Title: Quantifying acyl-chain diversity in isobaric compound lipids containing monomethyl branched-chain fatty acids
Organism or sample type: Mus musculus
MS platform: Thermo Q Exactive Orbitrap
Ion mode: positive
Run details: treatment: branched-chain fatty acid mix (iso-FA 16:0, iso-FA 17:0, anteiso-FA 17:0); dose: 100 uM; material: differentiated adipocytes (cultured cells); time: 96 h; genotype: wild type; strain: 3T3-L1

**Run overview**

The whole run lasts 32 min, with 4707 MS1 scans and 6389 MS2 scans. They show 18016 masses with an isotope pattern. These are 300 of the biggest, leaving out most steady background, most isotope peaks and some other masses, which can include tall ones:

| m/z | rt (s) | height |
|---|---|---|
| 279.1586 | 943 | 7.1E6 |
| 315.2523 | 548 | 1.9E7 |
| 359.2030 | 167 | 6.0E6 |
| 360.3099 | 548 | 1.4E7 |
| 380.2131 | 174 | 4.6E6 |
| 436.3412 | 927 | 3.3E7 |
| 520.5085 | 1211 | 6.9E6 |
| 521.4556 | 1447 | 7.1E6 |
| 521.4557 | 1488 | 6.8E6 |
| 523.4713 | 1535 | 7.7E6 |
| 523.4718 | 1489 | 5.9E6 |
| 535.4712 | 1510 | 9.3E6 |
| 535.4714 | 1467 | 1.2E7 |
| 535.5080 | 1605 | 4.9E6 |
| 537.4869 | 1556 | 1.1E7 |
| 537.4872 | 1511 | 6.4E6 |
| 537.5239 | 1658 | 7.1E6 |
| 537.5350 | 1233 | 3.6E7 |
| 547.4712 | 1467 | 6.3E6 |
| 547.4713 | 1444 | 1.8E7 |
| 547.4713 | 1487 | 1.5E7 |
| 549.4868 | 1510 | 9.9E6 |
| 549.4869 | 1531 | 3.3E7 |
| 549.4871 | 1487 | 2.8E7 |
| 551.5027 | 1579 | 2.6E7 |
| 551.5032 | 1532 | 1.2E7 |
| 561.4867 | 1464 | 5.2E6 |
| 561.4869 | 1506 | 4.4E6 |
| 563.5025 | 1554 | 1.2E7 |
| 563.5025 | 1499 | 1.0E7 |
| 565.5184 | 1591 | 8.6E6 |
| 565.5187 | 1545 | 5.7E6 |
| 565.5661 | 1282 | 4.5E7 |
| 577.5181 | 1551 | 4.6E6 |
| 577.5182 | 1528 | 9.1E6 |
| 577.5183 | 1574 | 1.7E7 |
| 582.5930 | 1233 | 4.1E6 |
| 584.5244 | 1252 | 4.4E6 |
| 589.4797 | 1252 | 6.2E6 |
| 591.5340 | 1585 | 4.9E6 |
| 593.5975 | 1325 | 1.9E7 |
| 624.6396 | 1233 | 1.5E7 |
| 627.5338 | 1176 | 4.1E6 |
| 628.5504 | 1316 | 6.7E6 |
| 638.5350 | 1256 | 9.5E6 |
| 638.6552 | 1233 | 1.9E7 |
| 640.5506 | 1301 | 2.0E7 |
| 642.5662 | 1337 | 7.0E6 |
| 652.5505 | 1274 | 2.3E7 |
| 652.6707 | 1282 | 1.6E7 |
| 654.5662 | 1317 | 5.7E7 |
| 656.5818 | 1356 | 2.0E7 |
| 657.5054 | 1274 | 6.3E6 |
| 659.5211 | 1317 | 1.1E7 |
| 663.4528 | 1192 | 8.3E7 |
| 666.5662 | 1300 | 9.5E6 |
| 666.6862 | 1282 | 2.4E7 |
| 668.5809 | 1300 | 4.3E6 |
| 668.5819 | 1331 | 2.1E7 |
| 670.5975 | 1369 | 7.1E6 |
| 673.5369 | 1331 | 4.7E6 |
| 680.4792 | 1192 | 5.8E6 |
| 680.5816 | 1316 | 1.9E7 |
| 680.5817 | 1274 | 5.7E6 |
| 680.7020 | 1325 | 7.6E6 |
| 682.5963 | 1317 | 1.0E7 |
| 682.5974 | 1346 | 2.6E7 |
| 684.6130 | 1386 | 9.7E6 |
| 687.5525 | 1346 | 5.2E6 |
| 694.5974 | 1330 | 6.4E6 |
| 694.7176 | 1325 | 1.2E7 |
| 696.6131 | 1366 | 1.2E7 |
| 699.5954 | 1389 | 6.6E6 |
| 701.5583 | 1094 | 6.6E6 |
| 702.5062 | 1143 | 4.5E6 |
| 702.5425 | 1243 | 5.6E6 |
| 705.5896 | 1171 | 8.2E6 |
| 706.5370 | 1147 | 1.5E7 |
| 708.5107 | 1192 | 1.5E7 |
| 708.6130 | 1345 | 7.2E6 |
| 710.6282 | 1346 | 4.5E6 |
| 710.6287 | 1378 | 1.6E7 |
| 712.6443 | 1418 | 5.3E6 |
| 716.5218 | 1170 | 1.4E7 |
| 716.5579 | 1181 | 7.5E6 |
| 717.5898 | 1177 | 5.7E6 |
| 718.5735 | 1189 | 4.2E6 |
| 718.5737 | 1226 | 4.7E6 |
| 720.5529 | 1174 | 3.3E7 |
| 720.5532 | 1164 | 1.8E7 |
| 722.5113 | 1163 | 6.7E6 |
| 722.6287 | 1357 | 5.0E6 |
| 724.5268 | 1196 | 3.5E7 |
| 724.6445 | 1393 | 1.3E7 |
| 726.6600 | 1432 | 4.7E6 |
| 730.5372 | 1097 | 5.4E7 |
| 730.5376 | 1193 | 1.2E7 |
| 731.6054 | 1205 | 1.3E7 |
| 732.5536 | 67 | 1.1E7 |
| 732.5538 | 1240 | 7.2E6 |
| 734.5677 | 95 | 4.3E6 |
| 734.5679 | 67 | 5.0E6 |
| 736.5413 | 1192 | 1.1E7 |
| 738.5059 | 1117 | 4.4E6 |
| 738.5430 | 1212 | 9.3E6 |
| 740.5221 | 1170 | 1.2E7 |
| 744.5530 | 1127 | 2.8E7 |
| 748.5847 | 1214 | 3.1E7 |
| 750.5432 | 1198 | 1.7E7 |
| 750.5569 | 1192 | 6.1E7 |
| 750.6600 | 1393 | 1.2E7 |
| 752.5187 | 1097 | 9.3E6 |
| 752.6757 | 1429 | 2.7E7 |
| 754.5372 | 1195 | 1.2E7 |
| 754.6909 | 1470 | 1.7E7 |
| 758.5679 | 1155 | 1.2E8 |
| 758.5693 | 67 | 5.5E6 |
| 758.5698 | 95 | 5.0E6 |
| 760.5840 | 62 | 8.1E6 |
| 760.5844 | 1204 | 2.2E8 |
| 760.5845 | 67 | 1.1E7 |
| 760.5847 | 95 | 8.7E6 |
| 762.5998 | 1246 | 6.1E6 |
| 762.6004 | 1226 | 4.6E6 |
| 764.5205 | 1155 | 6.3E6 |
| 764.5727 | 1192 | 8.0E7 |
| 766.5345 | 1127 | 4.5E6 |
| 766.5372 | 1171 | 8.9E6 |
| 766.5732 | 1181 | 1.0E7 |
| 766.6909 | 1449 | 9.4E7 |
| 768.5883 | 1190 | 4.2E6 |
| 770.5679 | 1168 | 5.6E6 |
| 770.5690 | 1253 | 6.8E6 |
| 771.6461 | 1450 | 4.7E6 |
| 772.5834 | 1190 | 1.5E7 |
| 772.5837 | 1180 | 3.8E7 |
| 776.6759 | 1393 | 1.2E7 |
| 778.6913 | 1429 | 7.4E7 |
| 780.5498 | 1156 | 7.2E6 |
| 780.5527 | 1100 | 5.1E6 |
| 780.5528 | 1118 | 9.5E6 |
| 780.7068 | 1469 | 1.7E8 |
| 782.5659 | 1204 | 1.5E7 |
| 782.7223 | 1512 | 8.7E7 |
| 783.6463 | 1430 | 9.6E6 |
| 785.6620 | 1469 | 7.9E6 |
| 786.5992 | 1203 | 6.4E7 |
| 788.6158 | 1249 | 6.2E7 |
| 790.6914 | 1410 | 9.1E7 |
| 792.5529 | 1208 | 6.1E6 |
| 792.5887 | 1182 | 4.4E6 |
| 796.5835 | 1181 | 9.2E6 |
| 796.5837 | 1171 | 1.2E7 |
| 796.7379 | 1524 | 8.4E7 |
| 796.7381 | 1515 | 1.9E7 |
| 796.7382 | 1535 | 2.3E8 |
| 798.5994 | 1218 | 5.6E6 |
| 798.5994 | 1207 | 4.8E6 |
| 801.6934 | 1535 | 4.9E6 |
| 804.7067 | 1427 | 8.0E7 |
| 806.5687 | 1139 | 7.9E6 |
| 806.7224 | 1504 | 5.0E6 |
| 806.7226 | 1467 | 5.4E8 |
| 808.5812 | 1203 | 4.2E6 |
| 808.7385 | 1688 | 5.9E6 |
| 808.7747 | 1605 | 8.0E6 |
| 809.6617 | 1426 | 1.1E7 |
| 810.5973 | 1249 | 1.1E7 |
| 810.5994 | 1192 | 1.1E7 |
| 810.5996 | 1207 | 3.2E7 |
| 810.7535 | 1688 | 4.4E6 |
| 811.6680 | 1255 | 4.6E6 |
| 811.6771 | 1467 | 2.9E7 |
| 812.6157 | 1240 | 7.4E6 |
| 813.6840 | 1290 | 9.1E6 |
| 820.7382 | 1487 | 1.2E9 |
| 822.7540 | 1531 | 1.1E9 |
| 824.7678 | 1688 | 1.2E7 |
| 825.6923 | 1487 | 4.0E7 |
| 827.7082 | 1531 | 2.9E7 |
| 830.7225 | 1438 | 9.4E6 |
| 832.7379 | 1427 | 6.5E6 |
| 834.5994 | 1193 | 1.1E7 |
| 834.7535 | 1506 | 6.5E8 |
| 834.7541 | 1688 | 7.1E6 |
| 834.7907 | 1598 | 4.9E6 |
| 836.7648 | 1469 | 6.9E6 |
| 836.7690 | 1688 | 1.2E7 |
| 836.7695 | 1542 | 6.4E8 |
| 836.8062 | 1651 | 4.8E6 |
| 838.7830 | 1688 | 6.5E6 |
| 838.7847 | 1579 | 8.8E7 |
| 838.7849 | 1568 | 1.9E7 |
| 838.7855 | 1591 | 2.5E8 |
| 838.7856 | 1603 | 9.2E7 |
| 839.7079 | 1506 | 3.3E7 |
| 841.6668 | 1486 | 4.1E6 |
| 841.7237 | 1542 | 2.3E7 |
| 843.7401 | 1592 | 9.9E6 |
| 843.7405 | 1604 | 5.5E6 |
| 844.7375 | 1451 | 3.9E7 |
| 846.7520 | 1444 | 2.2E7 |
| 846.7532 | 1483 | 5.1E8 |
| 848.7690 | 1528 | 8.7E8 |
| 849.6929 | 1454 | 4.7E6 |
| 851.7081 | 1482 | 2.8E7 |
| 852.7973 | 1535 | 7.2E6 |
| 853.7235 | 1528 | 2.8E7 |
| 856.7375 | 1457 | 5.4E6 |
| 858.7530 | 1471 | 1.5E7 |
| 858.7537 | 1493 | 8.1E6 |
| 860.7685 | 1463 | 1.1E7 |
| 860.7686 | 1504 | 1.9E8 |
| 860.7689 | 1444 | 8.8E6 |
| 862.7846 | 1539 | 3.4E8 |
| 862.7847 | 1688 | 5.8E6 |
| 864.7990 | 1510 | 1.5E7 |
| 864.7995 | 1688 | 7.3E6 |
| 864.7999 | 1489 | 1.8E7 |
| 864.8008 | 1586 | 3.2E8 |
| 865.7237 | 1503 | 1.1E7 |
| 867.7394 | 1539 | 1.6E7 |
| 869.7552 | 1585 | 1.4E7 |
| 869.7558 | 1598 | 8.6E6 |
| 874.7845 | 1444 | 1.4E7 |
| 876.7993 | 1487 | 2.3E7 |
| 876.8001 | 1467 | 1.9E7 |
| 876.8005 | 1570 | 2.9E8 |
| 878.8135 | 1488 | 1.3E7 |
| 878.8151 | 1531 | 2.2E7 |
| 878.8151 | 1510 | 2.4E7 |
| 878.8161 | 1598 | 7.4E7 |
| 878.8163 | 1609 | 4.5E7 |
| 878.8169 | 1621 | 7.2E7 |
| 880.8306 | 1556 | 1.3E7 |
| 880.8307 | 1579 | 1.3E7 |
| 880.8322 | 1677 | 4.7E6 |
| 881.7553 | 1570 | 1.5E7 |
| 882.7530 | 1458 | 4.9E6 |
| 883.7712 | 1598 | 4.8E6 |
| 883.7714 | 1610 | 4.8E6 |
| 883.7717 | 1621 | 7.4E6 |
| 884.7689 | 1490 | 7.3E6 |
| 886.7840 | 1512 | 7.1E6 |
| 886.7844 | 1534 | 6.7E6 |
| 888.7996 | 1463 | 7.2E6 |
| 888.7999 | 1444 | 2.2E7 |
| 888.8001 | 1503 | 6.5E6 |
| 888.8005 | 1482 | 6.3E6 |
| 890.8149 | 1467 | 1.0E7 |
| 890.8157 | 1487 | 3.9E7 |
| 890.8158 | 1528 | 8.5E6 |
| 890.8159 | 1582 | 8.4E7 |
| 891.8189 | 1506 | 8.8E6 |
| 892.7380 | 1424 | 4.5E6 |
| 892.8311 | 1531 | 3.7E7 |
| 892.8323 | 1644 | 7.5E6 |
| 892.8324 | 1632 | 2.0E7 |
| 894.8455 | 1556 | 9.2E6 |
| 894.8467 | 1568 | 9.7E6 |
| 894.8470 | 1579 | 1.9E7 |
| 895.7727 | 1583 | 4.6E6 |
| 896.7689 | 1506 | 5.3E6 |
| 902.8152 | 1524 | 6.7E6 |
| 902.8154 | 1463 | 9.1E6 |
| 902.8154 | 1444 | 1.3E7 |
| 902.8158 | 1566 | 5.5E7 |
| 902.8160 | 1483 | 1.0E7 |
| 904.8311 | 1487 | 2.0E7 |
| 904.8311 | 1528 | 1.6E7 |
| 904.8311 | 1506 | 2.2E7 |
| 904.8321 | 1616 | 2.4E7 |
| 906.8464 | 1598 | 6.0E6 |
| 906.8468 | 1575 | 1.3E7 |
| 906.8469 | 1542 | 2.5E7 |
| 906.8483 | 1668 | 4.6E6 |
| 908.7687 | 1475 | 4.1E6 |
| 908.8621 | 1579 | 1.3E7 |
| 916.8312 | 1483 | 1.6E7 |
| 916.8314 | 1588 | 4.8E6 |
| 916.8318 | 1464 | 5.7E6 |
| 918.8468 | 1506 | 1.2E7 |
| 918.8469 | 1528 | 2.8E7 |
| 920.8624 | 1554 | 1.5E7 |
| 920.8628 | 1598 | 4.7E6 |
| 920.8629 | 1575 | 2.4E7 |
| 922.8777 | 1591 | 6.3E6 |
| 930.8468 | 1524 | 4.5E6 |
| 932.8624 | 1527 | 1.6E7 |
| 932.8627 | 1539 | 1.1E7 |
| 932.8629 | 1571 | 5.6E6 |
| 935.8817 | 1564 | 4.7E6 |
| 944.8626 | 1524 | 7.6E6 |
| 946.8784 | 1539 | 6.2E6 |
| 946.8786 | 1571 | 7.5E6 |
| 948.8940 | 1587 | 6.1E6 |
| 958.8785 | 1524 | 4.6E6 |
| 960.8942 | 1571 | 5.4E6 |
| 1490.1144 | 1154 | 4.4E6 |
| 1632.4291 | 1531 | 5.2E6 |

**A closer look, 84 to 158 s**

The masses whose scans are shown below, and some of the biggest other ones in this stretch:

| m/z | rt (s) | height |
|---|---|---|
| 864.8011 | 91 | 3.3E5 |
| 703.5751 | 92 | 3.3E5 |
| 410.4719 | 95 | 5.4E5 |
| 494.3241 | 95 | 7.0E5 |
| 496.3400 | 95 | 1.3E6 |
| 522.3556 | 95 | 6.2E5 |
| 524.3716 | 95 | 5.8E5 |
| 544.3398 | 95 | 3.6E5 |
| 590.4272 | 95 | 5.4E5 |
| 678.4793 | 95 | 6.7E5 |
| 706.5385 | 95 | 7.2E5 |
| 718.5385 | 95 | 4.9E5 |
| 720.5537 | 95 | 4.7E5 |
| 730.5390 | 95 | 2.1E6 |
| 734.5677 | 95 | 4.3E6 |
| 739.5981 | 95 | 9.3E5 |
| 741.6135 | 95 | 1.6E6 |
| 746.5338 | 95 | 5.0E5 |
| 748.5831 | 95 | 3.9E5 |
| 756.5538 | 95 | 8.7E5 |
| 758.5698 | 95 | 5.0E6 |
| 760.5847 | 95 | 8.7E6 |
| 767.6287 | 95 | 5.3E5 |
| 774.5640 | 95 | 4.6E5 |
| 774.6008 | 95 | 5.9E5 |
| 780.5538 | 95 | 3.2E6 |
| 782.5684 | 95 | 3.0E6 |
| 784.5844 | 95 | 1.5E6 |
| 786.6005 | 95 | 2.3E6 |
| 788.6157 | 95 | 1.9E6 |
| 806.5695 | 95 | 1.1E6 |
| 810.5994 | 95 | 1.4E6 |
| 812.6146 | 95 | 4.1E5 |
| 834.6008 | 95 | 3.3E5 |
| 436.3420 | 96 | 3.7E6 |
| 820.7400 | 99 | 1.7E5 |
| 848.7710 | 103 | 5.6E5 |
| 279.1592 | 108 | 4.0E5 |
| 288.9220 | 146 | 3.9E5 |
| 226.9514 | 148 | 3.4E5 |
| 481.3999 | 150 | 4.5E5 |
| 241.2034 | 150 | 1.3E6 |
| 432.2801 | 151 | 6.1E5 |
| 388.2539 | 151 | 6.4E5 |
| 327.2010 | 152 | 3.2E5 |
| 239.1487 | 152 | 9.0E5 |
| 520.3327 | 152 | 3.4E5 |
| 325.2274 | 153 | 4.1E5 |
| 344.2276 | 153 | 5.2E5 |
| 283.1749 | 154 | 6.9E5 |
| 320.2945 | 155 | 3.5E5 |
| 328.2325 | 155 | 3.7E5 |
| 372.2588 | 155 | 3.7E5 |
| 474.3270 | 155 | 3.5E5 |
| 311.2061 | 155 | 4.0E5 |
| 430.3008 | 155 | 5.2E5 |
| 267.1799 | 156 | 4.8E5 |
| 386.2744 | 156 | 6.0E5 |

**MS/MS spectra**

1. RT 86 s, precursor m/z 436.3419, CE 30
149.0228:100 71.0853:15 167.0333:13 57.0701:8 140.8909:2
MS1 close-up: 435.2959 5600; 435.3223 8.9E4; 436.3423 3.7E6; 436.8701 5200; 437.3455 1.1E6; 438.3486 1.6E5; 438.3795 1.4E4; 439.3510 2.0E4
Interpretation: Likely formula C26H42O4 ([M+NH4]+, ion C26H46NO4+). (p = 0.93).
Ranked candidates for C26H42O4 [M+NH4]+: Dinonyl phthalate, CCCCCCCCCOC(=O)c1ccccc1C(=O)OCCCCCCCCC, p=0.11 | Octyl decyl phthalate, CCCCCCCCCCOC(=O)c1ccccc1C(=O)OCCCCCCCC, p=0.05 | 1-O-heptyl 2-O-undecyl benzene-1,2-dicarboxylate, CCCCCCCCCCCOC(=O)c1ccccc1C(=O)OCCCCCCC, p=0.04 | bis(2-ethylheptyl) benzene-1,2-dicarboxylate, CCCCCC(CC)COC(=O)c1ccccc1C(=O)OCC(CC)CCCCC, p=0.03 | not listed, p=0.77
Annotated peaks: 57.0701: C4H9+ | 71.0853: C5H11+ | 149.0228: C8H5O3+ | 167.0333: C8H7O4+

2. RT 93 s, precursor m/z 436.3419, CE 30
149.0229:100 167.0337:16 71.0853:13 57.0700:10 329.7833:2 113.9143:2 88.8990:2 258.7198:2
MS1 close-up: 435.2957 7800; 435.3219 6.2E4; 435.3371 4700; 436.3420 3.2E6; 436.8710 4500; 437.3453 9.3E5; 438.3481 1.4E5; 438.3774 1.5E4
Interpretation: Likely formula C26H42O4 ([M+NH4]+, ion C26H46NO4+). (p = 0.93). Likely class: Benzene and substituted derivatives.
Ranked candidates for C26H42O4 [M+NH4]+: Dinonyl phthalate, CCCCCCCCCOC(=O)c1ccccc1C(=O)OCCCCCCCCC, p=0.11 | Octyl decyl phthalate, CCCCCCCCCCOC(=O)c1ccccc1C(=O)OCCCCCCCC, p=0.05 | 1-O-heptyl 2-O-undecyl benzene-1,2-dicarboxylate, CCCCCCCCCCCOC(=O)c1ccccc1C(=O)OCCCCCCC, p=0.04 | bis(2-ethylheptyl) benzene-1,2-dicarboxylate, CCCCCC(CC)COC(=O)c1ccccc1C(=O)OCC(CC)CCCCC, p=0.03 | not listed, p=0.77
Annotated peaks: 57.0700: C4H9+ | 71.0853: C5H11+ | 149.0229: C8H5O3+ | 167.0337: C8H7O4+

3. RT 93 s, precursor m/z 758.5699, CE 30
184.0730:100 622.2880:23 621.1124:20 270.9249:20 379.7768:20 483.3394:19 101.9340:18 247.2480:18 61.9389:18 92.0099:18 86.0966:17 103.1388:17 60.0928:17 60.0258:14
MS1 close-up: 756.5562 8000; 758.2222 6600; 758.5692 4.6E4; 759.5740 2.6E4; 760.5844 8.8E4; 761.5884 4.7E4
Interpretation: Level 3: PC 34:2 | C42H80NO8P | [M+H]+. Sum composition; the individual chains are not resolved.
Annotated peaks: 86.0966: C5H12N+ | 184.0730: C5H15NO4P+

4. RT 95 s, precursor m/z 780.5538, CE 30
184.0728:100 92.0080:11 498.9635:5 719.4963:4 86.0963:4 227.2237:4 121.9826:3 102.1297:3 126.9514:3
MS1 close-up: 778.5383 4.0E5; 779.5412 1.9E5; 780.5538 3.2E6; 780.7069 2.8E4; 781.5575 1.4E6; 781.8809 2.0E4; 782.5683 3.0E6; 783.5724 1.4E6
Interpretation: Appears at about the same time as scan 3, and the two masses fit one molecule, C42H80NO8P, as [M+H]+ there and [M+Na]+ here. From this scan alone: Likely formula C44H78NO8P ([M+H]+, ion C44H79NO8P+). (p = 0.82). Likely class: Glycerophospholipids.
Annotated peaks: 184.0728: C5H15NO4P+

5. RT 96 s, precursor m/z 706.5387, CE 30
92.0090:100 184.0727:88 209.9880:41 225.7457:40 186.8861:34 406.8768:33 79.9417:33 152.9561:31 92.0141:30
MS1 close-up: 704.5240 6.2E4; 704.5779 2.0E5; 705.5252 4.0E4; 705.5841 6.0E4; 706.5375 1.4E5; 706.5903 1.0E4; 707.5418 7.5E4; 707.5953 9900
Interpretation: [M+H]+ of PC 30:0, C38H76NO8P (rule-based lipid annotation). Only the total of carbons and double bonds is known.
Annotated peaks: 184.0727: C5H15NO4P+

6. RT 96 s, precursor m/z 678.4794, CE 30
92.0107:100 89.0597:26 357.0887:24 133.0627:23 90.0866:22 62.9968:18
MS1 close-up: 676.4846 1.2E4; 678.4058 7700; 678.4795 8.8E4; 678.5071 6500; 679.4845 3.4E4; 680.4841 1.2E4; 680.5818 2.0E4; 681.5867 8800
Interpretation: Small ions: 89.0597 C4H9O2+.

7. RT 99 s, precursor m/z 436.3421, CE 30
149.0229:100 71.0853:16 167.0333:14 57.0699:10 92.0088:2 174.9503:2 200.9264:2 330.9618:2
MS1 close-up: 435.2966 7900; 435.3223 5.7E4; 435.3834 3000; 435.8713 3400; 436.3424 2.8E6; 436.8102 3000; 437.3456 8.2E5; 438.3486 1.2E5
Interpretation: Likely formula C26H42O4 ([M+NH4]+, ion C26H46NO4+). (p = 0.93). Likely class: Benzene and substituted derivatives.
Ranked candidates for C26H42O4 [M+NH4]+: Dinonyl phthalate, CCCCCCCCCOC(=O)c1ccccc1C(=O)OCCCCCCCCC, p=0.11 | Octyl decyl phthalate, CCCCCCCCCCOC(=O)c1ccccc1C(=O)OCCCCCCCC, p=0.05 | 1-O-heptyl 2-O-undecyl benzene-1,2-dicarboxylate, CCCCCCCCCCCOC(=O)c1ccccc1C(=O)OCCCCCCC, p=0.04 | bis(2-ethylheptyl) benzene-1,2-dicarboxylate, CCCCCC(CC)COC(=O)c1ccccc1C(=O)OCC(CC)CCCCC, p=0.03 | not listed, p=0.77
Annotated peaks: 57.0699: C4H9+ | 71.0853: C5H11+ | 149.0229: C8H5O3+ | 167.0333: C8H7O4+

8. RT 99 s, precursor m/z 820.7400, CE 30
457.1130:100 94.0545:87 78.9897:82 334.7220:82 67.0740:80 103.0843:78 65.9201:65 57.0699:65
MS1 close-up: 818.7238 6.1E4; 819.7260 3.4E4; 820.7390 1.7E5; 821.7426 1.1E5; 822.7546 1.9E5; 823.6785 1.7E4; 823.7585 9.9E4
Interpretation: Composition C51H98NO6+; not identified further. This scan alone may not settle the call. Some main peaks are unassigned, so the spectrum may be mixed.

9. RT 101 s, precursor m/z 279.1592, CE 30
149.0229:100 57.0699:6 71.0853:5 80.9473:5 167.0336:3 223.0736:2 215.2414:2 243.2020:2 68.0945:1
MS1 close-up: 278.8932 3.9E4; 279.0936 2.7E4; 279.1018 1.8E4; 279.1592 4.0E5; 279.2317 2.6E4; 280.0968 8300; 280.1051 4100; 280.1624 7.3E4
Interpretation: [M+H]+ of C16H22O4; best candidate, uncertain: MEHP, CCCCC(CC)COC(=O)c1ccccc1C(=O)O. (p = 0.65). Likely class: Benzene and substituted derivatives.
Ranked candidates for C16H22O4 [M+H]+: MEHP, CCCCC(CC)COC(=O)c1ccccc1C(=O)O, p=0.65 | Octyl hydrogen phthalate, CCCCCCCCOC(=O)c1ccccc1C(=O)O, p=0.04 | not listed, p=0.31
Annotated peaks: 57.0699: C4H9+ | 71.0853: C5H11+ | 149.0229: C8H5O3+

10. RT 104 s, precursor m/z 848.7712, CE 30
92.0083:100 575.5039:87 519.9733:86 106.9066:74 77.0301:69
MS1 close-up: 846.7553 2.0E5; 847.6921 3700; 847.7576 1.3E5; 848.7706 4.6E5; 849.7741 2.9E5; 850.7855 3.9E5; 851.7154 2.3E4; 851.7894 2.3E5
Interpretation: Composition C53H102NO6+; not identified further. This scan alone may not settle the call. Some main peaks are unassigned, so the spectrum may be mixed.

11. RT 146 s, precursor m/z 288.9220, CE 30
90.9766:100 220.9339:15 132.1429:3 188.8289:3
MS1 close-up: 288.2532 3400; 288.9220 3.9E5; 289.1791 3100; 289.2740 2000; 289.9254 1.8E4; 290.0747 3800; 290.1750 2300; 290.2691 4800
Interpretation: Likely inorganic or metal-containing ion. (p = 0.65)

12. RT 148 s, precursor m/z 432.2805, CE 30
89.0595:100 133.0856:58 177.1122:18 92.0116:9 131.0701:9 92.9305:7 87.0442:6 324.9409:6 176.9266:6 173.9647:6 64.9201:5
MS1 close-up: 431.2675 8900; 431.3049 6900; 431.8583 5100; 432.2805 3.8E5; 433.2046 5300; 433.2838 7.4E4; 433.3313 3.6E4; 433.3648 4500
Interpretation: [M+NH4]+ of C18H38O10, probably Nonaethylene glycol, OCCOCCOCCOCCOCCOCCOCCOCCOCCO. (p = 0.85). Likely class: Organooxygen compounds.
Ranked candidates for C18H38O10 [M+NH4]+: Nonaethylene glycol, OCCOCCOCCOCCOCCOCCOCCOCCOCCO, p=0.85 | not listed, p=0.15
Annotated peaks: 87.0442: C4H7O2+ | 89.0595: C4H9O2+ (piece *CCOCCO) | 131.0701: C6H11O3+ | 133.0856: C6H13O3+ (piece *CCOCCOCCO) | 177.1122: C8H17O4+ (piece *CCOCCOCCOCCO)

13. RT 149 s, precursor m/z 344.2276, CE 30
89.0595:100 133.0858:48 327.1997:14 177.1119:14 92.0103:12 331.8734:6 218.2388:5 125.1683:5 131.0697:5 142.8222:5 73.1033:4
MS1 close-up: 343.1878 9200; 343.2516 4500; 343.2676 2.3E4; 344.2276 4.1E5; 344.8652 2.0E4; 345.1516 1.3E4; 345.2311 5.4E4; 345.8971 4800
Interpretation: heptaethylene glycol, OCCOCCOCCOCCOCCOCCOCCO; C14H30O8, [M+NH4]+. No standard was run. (p = 0.93). Likely class: Organooxygen compounds.
Ranked candidates for C14H30O8 [M+NH4]+: heptaethylene glycol, OCCOCCOCCOCCOCCOCCOCCO, p=0.93 | not listed, p=0.07
Annotated peaks: 89.0595: C4H9O2+ (piece *CCOCCO) | 131.0697: C6H11O3+ | 133.0858: C6H13O3+ (piece *CCOCCOCCO) | 177.1119: C8H17O4+ (piece *CCOCCOCCOCCO) | 327.1997: C14H31O8+ (loss of NH3)

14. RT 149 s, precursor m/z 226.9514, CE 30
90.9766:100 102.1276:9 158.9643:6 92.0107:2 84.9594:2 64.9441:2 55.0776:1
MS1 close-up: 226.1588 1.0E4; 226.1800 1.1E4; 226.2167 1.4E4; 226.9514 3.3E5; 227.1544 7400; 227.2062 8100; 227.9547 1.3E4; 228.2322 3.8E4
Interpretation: Likely salt cluster ion. (p = 0.97)

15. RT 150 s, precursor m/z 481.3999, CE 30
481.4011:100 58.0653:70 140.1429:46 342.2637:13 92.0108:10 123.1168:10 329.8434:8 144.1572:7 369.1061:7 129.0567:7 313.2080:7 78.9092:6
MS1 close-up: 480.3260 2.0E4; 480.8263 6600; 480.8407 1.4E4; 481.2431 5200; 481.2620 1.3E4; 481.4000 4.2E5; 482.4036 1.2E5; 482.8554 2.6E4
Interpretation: [M+H]+ of C28H52N2O4, probably Bis(2,2,6,6-tetramethyl-4-piperidyl)sebacate, CC1(C)CC(OC(=O)CCCCCCCCC(=O)OC2CC(C)(C)NC(C)(C)C2)CC(C)(C)N1. (p = 0.76). Likely class: Fatty Acyls.
Ranked candidates for C28H52N2O4 [M+H]+: Bis(2,2,6,6-tetramethyl-4-piperidyl)sebacate, CC1(C)CC(OC(=O)CCCCCCCCC(=O)OC2CC(C)(C)NC(C)(C)C2)CC(C)(C)N1, p=0.76 | not listed, p=0.24
Annotated peaks: 58.0653: C3H8N+ | 123.1168: C9H15+ | 140.1429: C9H18N+ (piece *C1CC(C)(C)NC(C)(C)C1) | 342.2637: C19H36NO4+ (piece *OC(=O)CCCCCCCCC(=O)OC1CC(C)(C)NC(C)(C)C1) | 481.4011: C28H53N2O4+ precursor

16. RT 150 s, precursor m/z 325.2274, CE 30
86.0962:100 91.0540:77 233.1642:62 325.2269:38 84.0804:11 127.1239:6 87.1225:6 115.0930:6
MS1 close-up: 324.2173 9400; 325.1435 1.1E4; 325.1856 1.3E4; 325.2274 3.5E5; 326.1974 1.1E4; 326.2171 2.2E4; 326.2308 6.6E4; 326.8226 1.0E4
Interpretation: Denatonium, CC[N+](CC)(CC(=O)Nc1c(C)cccc1C)Cc1ccccc1; C21H29N2O, [M]+. No standard was run. (p = 0.90). Likely class: Carboxylic acids and derivatives.
Ranked candidates for C21H29N2O [M]+: Denatonium, CC[N+](CC)(CC(=O)Nc1c(C)cccc1C)Cc1ccccc1, p=0.90 | not listed, p=0.10
Annotated peaks: 84.0804: C5H10N+ | 86.0962: C5H12N+ | 91.0540: C7H7+ benzyl/tropylium | 233.1642: C14H21N2O+ (loss of C7H8) | 325.2269: C21H29N2O+ precursor

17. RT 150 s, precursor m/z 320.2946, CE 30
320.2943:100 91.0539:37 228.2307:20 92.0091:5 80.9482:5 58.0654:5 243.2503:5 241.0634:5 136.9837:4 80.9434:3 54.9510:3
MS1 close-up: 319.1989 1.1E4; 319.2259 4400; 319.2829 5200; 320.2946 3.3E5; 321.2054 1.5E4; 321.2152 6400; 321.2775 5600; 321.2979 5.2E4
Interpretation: Likely formula C21H38NO ([M]+, ion C21H38NO+). (p = 0.88). Likely class: Benzene and substituted derivatives. This scan alone may not settle the call.
Ranked candidates for C21H38NO [M]+: benzyl-(12-hydroxydodecyl)-dimethylazanium, C[N+](C)(CCCCCCCCCCCCO)Cc1ccccc1, p=0.43 | benzyl-(2-hydroxydodecyl)-dimethylazanium, CCCCCCCCCCC(O)C[N+](C)(C)Cc1ccccc1, p=0.11 | benzyl-(11-hydroxydodecyl)-dimethylazanium, CC(O)CCCCCCCCCC[N+](C)(C)Cc1ccccc1, p=0.09 | not listed, p=0.37
Annotated peaks: 58.0654: C3H8N+ | 91.0539: C7H7+ | 228.2307: C14H30NO+ (loss of C7H8) | 320.2943: C21H38NO+ precursor

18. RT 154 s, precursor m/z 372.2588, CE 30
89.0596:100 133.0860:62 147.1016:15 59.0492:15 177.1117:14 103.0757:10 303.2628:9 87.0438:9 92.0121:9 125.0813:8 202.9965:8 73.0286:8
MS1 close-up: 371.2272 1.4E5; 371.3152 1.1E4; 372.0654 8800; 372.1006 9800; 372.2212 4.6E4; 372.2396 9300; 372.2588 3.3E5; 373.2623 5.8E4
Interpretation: Likely formula C16H34O8 ([M+NH4]+, ion C16H38NO8+). (p = 0.97). Likely class: Organooxygen compounds.
Ranked candidates for C16H34O8 [M+NH4]+: COCCOCCOCCOCCOCCOCCOCCOC, p=0.08 | CC(O)COC(C)COCCOCCOCCOCCOCCO (in silico), p=0.06 | OCCCOCCOCCOCCOCCOCCOCCCO, p=0.04 | not listed, p=0.82
Annotated peaks: 59.0492: C3H7O+ | 73.0286: C3H5O2+ | 87.0438: C4H7O2+ | 89.0596: C4H9O2+ | 103.0757: C5H11O2+ | 133.0860: C6H13O3+ | 147.1016: C7H15O3+ | 177.1117: C8H17O4+

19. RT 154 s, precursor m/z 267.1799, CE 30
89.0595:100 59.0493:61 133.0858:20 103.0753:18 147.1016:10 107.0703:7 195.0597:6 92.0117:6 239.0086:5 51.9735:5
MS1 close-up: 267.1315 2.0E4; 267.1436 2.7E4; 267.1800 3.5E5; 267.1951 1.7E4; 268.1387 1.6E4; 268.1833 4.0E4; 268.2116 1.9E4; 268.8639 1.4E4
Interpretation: Likely formula C12H26O6 ([M+H]+, ion C12H27O6+). (p = 0.99). Likely class: Organooxygen compounds.
Ranked candidates for C12H26O6 [M+H]+: CC(O)COCCOCCOCCOCC(C)O, p=0.08 | CC(CO)OCCOCCOCCOC(C)CO, p=0.05 | OCCCOCCOCCOCCOCCCO, p=0.05 | CC(CO)OCC(C)OCCOCCOCCO (in silico), p=0.04 | CC(O)COC(C)COCCOCCOCCO (in silico), p=0.03 | not listed, p=0.75
Annotated peaks: 59.0493: C3H7O+ | 89.0595: C4H9O2+ | 103.0753: C5H11O2+ | 107.0703: C4H11O3+ | 133.0858: C6H13O3+ | 147.1016: C7H15O3+

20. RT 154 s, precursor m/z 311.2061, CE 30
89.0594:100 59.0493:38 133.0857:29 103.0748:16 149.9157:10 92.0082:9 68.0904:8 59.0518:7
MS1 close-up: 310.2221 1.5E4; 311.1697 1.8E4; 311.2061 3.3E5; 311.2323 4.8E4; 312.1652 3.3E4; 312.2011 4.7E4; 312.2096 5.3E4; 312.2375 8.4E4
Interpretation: Likely formula C14H30O7 ([M+H]+, ion C14H31O7+). (p = 0.96). Likely class: Organooxygen compounds.
Ranked candidates for C14H30O7 [M+H]+: CC(O)COC(C)COCCOCCOCCOCCO (in silico), p=0.08 | CC(CO)OCC(C)OCCOCCOCCOCCO (in silico), p=0.07 | CC(O)COCCOCCOCCOCCOCC(C)O (in silico), p=0.03 | not listed, p=0.82
Annotated peaks: 59.0493: C3H7O+ | 89.0594: C4H9O2+ | 103.0748: C5H11O2+ | 133.0857: C6H13O3+

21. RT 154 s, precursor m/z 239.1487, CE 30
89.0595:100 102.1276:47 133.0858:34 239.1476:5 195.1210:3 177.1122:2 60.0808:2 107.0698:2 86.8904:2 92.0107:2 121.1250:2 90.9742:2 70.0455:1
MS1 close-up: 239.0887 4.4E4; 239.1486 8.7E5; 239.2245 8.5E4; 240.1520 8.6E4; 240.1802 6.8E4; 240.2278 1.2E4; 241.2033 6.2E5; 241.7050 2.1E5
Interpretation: [M+H]+ of C10H22O6; best candidate, uncertain: pentaethylene glycol, OCCOCCOCCOCCOCCO. (p = 0.52). Likely class: Organooxygen compounds.
Ranked candidates for C10H22O6 [M+H]+: pentaethylene glycol, OCCOCCOCCOCCOCCO, p=0.52 | not listed, p=0.48
Annotated peaks: 89.0595: C4H9O2+ | 133.0858: C6H13O3+ | 239.1476: C10H23O6+ precursor

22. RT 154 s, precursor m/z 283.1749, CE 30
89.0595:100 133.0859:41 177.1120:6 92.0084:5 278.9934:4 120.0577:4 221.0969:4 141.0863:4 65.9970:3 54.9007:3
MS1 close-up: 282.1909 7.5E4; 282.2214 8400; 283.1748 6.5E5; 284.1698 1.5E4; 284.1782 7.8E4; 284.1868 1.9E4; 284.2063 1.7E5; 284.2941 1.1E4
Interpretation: [M+H]+ of C12H26O7, probably Hexaethylene glycol, OCCOCCOCCOCCOCCOCCO. (p = 0.81). Likely class: Organooxygen compounds.
Ranked candidates for C12H26O7 [M+H]+: Hexaethylene glycol, OCCOCCOCCOCCOCCOCCO, p=0.81 | not listed, p=0.19
Annotated peaks: 89.0595: C4H9O2+ (piece *CCOCCO) | 133.0859: C6H13O3+ (piece *CCOCCOCCO) | 177.1120: C8H17O4+ (piece *CCOCCOCCOCCO)

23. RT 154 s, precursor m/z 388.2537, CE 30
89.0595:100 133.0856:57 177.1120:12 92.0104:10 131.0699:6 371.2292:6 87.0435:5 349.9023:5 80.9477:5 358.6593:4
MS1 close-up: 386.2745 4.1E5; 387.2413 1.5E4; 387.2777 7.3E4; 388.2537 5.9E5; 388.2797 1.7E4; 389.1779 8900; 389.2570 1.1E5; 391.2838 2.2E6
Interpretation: Octaethylene glycol, OCCOCCOCCOCCOCCOCCOCCOCCO; C16H34O9, [M+NH4]+. No standard was run. (p = 0.90). Likely class: Organooxygen compounds.
Ranked candidates for C16H34O9 [M+NH4]+: Octaethylene glycol, OCCOCCOCCOCCOCCOCCOCCOCCO, p=0.90 | not listed, p=0.10
Annotated peaks: 87.0435: C4H7O2+ | 89.0595: C4H9O2+ (piece *CCOCCO) | 131.0699: C6H11O3+ | 133.0856: C6H13O3+ (piece *CCOCCOCCO) | 177.1120: C8H17O4+ (piece *CCOCCOCCOCCO)

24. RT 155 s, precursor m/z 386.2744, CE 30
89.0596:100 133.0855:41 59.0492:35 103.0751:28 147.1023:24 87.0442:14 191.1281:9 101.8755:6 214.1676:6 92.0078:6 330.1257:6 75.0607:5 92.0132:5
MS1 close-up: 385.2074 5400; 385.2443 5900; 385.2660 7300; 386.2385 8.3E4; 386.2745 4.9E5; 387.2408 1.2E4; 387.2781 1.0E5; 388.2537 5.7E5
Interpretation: Likely formula C17H36O8 ([M+NH4]+, ion C17H40NO8+). (p = 0.97).
Annotated peaks: 59.0492: C3H7O+ | 87.0442: C4H7O2+ | 89.0596: C4H9O2+ | 103.0751: C5H11O2+ | 133.0855: C6H13O3+ | 191.1281: C9H19O4+

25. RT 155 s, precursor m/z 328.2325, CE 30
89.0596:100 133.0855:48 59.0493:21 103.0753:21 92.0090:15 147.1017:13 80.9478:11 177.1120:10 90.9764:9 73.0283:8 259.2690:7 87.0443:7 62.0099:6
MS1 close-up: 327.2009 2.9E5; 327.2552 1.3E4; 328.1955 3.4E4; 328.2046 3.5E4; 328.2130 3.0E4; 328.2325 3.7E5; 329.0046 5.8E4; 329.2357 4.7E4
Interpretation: Appears at about the same time as scan 20, and together they fit one molecule, C14H30O7, as [M+H]+ there and [M+NH4]+ here. [M+NH4]+ of C14H30O7; best candidate, uncertain: COCCOCCOCCOCCOCCOCCOC. (p = 0.58). Likely class: Organooxygen compounds.
Ranked candidates for C14H30O7 [M+NH4]+: COCCOCCOCCOCCOCCOCCOC, p=0.58 | not listed, p=0.42
Annotated peaks: 59.0493: C3H7O+ | 73.0283: C3H5O2+ | 87.0443: C4H7O2+ | 89.0596: C4H9O2+ | 103.0753: C5H11O2+ | 133.0855: C6H13O3+ | 147.1017: C7H15O3+ | 177.1120: C8H17O4+

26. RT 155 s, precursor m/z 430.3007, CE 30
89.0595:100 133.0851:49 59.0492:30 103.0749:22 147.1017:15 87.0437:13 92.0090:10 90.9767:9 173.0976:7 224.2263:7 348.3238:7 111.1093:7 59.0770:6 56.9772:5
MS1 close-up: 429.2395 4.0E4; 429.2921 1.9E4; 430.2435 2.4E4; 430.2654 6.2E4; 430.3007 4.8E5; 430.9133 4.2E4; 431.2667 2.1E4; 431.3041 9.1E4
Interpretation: Likely formula C19H40O9 ([M+NH4]+, ion C19H44NO9+). (p = 0.96). Likely class: Organooxygen compounds.
Annotated peaks: 59.0492: C3H7O+ | 87.0437: C4H7O2+ | 89.0595: C4H9O2+ | 103.0749: C5H11O2+ | 133.0851: C6H13O3+ | 147.1017: C7H15O3+

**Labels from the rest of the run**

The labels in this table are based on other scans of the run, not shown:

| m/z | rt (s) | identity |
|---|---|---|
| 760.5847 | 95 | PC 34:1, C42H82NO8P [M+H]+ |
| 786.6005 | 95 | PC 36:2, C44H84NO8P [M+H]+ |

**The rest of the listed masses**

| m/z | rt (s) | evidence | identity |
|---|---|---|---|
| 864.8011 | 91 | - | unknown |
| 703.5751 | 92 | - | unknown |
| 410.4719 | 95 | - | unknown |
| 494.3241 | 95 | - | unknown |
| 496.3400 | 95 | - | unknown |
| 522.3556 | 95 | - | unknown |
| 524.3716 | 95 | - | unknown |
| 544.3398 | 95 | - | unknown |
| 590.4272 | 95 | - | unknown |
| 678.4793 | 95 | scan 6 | unknown |
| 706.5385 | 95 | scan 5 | PC 30:0, C38H76NO8P [M+H]+ |
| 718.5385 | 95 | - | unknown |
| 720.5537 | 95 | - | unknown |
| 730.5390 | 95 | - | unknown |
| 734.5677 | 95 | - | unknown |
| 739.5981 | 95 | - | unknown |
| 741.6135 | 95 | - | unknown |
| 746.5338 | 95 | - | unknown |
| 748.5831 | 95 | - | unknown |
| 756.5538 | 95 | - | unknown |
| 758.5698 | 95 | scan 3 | PC 34:2, C42H80NO8P [M+H]+ |
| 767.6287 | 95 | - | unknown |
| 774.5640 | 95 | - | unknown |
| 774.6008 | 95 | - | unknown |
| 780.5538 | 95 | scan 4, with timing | probably C44H78NO8P [M+H]+, though it may just be [M+Na]+ of the molecule that gives 758.5698 (PC 34:2) |
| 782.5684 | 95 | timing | probably [M+Na]+ of the molecule that gives 760.5847 (PC 34:1) |
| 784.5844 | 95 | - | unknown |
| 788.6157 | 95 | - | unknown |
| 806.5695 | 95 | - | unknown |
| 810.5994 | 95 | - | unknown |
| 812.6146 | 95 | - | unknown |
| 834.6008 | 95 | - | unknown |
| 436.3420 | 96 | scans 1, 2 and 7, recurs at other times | probably C26H42O4 [M+NH4]+ (perhaps background, or a peak's tail) |
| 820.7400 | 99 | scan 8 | probably C51H98NO6+ (the spectrum may be mixed) |
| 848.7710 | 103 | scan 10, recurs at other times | probably C53H102NO6+ (the spectrum may be mixed) (perhaps background, or a peak's tail) |
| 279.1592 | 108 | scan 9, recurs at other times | tentatively MEHP, C16H22O4 [M+H]+, usually a lab contaminant (perhaps background, or a peak's tail) |
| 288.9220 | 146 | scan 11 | probably an inorganic or metal-containing ion |
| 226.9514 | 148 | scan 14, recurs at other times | probably a salt cluster ion (perhaps background, or a peak's tail) |
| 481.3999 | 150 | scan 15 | likely Bis(2,2,6,6-tetramethyl-4-piperidyl)sebacate, C28H52N2O4 [M+H]+, usually a lab contaminant |
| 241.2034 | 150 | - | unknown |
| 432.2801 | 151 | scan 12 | likely Nonaethylene glycol, C18H38O10 [M+NH4]+, usually a lab contaminant |
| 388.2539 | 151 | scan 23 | Octaethylene glycol, C16H34O9 [M+NH4]+, usually a lab contaminant |
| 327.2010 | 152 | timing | probably [M+H]+ of the molecule that gives 344.2276 (heptaethylene glycol), usually a lab contaminant |
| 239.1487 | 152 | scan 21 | tentatively pentaethylene glycol, C10H22O6 [M+H]+, usually a lab contaminant |
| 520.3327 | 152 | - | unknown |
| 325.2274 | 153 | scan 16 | Denatonium, C21H29N2O [M]+, usually a lab contaminant |
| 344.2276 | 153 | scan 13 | heptaethylene glycol, C14H30O8 [M+NH4]+, usually a lab contaminant |
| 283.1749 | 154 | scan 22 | likely Hexaethylene glycol, C12H26O7 [M+H]+, usually a lab contaminant |
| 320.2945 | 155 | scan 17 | probably C21H38NO [M]+ |
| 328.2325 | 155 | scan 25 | tentatively COCCOCCOCCOCCOCCOCCOC, C14H30O7 [M+NH4]+, usually a lab contaminant |
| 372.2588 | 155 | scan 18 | probably C16H34O8 [M+NH4]+ |
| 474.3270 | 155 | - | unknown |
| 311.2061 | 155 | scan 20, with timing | probably [M+H]+ of the molecule that gives 328.2325 (tentatively COCCOCCOCCOCCOCCOCCOC), usually a lab contaminant |
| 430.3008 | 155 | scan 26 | probably C19H40O9 [M+NH4]+ |
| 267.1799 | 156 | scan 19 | probably C12H26O6 [M+H]+ |
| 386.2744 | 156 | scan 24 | probably C17H36O8 [M+NH4]+ |

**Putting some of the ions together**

- At 95 s, 2 masses probably come from one molecule, PC 34:1 (C42H82NO8P): 760.5847 [M+H]+ and 782.5684 [M+Na]+.
- At 153 s, 2 masses probably come from one molecule, heptaethylene glycol (C14H30O8), usually a lab contaminant: 344.2276 [M+NH4]+ and 327.2010 [M+H]+.
- At 155 s, 2 masses probably come from one molecule, tentatively COCCOCCOCCOCCOCCOCCOC (C14H30O7), usually a lab contaminant: 328.2325 [M+NH4]+ and 311.2061 [M+H]+.